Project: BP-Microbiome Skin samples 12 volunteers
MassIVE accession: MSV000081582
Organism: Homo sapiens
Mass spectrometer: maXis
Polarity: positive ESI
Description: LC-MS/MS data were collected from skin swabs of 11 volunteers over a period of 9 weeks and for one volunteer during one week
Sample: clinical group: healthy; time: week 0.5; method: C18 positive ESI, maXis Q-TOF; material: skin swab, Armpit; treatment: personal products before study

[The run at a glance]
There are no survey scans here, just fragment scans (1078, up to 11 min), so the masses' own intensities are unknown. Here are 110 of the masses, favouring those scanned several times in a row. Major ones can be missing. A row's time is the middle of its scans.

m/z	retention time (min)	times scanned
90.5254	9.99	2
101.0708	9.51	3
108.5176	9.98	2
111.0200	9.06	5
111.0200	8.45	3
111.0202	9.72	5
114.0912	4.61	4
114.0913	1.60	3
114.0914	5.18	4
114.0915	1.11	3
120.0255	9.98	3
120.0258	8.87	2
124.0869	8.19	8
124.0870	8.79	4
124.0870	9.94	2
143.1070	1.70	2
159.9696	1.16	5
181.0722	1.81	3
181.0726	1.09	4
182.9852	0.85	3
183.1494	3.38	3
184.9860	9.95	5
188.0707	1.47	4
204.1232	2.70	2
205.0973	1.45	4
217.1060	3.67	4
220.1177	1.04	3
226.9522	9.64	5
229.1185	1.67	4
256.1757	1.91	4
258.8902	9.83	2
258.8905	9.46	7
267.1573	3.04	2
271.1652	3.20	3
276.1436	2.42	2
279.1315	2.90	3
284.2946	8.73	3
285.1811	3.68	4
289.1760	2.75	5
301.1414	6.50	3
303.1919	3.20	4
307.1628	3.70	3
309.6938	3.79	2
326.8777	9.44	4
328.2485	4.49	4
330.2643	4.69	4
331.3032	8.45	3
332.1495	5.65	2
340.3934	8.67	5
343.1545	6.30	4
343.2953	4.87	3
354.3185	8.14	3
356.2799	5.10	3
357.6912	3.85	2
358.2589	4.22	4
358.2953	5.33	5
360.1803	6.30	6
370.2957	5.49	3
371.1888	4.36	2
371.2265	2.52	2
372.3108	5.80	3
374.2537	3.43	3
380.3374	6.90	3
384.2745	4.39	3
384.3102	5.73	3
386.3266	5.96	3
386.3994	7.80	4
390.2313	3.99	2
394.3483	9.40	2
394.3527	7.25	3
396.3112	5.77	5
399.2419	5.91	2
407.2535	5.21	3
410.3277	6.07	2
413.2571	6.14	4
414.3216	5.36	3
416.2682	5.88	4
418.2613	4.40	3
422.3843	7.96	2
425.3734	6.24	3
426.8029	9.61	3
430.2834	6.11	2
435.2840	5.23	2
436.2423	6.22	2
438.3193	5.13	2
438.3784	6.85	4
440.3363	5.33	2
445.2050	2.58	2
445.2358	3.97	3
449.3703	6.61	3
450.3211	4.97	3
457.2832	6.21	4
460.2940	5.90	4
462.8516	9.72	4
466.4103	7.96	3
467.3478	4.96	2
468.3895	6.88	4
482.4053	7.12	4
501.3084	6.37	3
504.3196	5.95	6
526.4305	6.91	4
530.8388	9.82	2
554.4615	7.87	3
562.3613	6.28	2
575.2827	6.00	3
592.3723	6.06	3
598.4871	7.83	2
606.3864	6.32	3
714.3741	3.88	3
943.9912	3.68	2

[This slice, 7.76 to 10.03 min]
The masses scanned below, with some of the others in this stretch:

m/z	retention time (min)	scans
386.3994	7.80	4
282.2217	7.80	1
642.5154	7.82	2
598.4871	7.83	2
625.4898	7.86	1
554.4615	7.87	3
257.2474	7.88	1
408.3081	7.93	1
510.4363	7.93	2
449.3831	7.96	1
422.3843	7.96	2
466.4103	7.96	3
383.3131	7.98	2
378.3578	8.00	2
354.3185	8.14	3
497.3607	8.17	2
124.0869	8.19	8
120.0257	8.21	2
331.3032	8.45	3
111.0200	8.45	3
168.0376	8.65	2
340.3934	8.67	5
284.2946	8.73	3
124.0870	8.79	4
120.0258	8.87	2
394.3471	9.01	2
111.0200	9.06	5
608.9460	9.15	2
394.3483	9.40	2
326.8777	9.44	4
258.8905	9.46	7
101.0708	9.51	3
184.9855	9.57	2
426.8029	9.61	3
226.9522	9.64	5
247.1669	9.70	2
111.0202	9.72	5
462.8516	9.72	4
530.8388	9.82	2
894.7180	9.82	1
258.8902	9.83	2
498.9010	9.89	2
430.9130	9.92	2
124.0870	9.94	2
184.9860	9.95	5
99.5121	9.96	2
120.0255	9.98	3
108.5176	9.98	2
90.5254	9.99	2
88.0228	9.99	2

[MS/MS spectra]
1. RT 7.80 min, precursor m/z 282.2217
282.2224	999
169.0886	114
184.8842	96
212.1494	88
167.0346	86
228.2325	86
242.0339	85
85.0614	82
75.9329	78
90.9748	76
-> Tentative composition C20H28N+.

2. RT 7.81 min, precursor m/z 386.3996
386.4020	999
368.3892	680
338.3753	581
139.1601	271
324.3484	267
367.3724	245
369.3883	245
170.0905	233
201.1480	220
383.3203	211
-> Tentative composition C24H52NO2+. Some main peaks are unassigned, so the spectrum may be mixed.

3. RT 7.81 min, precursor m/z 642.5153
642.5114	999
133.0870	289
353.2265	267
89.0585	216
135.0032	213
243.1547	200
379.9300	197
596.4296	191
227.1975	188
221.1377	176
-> Tentative composition C33H72NO10+.

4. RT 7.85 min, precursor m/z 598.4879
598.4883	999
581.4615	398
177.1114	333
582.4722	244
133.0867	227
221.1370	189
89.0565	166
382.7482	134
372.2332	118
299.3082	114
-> Tentative composition C31H68NO9+. This scan alone may not settle the call.

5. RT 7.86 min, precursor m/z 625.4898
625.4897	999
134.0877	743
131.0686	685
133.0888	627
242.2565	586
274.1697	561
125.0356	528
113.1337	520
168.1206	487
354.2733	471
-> Tentative composition C33H69O10+. This ion alone may not settle the call. Some main peaks are unassigned, so the spectrum may be mixed.

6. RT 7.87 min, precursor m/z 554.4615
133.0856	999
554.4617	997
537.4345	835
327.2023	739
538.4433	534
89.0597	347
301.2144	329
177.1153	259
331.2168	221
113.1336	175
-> The ion is C29H64NO8+. Confidence 0.98. Class: Organooxygen compounds. This scan alone may not settle the call.
Peak formulas, by exact mass: 554.4617 C29H64NO8+ precursor; 537.4345 C29H61O8+; 327.2023 C14H31O8+; 301.2144 C20H29O2+; 113.1336 C8H17+

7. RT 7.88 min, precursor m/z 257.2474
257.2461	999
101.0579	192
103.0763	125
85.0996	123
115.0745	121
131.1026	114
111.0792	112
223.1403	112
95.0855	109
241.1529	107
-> Ion C16H33O2+, likely [M+H]+ of C16H32O2; structure open.

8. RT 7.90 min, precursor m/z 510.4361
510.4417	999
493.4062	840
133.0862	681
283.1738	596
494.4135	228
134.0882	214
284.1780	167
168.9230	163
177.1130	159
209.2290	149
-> Precursor loses NH3 to 493.4062.

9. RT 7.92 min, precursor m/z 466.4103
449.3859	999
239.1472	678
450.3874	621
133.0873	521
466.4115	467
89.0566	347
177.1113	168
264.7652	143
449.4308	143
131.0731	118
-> Tentative composition C25H56NO6+. This ion alone may not settle the call. Confidence 0.74.
Peak formulas, by exact mass: 466.4115 C25H56NO6+ precursor; 449.3859 C25H53O6+; 239.1472 C10H23O6+

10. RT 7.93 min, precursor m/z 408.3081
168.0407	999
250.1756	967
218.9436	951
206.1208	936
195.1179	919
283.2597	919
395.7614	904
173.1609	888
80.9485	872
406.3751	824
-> Tentative composition C22H43NNaO4+. This ion alone may not settle the call. Some main peaks are unassigned, so the spectrum may be mixed.

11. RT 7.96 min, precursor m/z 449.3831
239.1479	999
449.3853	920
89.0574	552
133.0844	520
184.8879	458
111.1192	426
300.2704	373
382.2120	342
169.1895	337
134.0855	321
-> Ion C25H53O6+, likely [M+H]+ of C25H52O6; structure open. Some main peaks are unassigned, so the spectrum may be mixed.

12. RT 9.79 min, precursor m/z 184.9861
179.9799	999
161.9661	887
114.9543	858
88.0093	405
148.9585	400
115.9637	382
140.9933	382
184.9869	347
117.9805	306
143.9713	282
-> Likely inorganic or metal-containing ion. This scan alone may not settle the call. Confidence 0.74.

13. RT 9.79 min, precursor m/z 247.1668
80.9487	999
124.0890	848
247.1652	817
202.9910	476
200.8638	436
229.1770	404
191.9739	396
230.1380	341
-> Tentative composition C12H19N6+. This scan alone may not settle the call. Some main peaks are unassigned, so the spectrum may be mixed.

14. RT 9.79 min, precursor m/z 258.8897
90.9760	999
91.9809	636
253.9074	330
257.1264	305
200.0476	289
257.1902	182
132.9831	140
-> Tentative composition C7H3Cl4O2+. This scan alone may not settle the call. Some main peaks are unassigned, so the spectrum may be mixed.

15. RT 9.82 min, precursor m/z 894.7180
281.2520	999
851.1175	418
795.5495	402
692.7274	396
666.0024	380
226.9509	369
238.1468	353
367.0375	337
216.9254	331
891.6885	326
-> Unassigned.

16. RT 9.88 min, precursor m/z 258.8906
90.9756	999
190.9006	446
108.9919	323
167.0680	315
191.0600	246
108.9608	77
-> Tentative composition C7H3Cl4O2+. This scan alone may not settle the call. Some main peaks are unassigned, so the spectrum may be mixed.

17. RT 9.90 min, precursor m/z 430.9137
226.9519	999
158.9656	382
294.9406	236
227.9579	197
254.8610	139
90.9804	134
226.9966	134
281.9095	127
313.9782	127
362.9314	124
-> Likely salt cluster ion. Confidence 0.80.

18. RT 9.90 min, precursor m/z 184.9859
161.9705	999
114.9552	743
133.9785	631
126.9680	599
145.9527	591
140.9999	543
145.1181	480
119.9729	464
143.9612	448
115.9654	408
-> Likely inorganic or metal-containing ion. This scan alone may not settle the call. Confidence 0.78.

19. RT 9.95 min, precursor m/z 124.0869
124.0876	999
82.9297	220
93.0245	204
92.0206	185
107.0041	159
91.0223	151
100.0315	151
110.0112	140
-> Tentative composition C6H10N3+. This scan alone may not settle the call.

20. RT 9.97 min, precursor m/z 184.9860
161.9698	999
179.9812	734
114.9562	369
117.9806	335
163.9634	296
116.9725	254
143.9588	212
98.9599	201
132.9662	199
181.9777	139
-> Likely inorganic or metal-containing ion. Confidence 0.80.

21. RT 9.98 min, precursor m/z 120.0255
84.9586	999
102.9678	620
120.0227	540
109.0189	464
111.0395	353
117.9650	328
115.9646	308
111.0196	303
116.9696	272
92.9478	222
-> Likely inorganic or metal-containing ion. This scan alone may not settle the call. Confidence 0.77.

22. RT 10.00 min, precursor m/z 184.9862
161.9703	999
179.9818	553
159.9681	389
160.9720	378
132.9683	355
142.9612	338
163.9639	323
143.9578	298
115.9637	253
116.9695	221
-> Likely inorganic or metal-containing ion. This scan alone may not settle the call. Confidence 0.78.

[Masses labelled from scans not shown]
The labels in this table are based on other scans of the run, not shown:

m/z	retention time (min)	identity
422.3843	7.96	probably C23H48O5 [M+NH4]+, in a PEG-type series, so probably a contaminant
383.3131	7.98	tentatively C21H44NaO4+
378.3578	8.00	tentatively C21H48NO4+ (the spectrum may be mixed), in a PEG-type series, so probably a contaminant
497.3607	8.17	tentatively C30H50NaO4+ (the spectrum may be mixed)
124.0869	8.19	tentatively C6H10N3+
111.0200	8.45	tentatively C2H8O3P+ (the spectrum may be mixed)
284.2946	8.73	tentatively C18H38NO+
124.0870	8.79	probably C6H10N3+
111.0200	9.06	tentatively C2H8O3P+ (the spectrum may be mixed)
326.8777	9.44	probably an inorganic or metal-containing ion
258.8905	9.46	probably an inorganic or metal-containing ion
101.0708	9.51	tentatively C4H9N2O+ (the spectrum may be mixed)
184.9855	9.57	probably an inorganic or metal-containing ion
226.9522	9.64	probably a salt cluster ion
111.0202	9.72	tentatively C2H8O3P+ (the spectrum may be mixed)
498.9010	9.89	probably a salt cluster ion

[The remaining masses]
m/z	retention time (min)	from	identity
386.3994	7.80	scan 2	tentatively C24H52NO2+ (the spectrum may be mixed)
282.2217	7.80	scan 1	tentatively C20H28N+
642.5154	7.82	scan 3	tentatively C33H72NO10+, in a PEG-type series, so probably a contaminant
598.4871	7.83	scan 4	tentatively C31H68NO9+, in a PEG-type series, so probably a contaminant
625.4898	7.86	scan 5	tentatively C33H69O10+ (the spectrum may be mixed)
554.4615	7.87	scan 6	probably C29H64NO8+, in a PEG-type series, so probably a contaminant
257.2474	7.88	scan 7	probably C16H32O2 [M+H]+
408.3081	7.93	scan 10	tentatively C22H43NNaO4+ (the spectrum may be mixed)
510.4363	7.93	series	probably an ethoxylated polymer, in a series with steps of C2H4O
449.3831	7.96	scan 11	probably C25H52O6 [M+H]+ (the spectrum may be mixed)
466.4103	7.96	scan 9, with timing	probably [M+NH4]+ of the molecule that gives 449.3831 (C25H52O6)
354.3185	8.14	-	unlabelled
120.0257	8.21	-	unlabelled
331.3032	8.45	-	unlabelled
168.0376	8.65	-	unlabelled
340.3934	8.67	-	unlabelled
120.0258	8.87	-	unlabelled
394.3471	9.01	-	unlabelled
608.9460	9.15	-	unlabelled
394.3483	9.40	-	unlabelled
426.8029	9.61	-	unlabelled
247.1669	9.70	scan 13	tentatively C12H19N6+ (the spectrum may be mixed)
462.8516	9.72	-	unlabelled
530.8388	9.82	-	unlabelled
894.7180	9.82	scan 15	unlabelled
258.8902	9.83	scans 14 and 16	tentatively C7H3Cl4O2+ (the spectrum may be mixed)
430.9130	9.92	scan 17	probably a salt cluster ion
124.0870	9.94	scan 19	tentatively C6H10N3+
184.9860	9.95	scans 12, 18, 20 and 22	probably an inorganic or metal-containing ion
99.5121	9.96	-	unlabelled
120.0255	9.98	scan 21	probably an inorganic or metal-containing ion
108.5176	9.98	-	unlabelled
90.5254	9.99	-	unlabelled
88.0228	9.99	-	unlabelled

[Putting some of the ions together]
- At 7.96 min, 2 masses probably come from one molecule, C25H52O6: 449.3831 [M+H]+ and 466.4103 [M+NH4]+.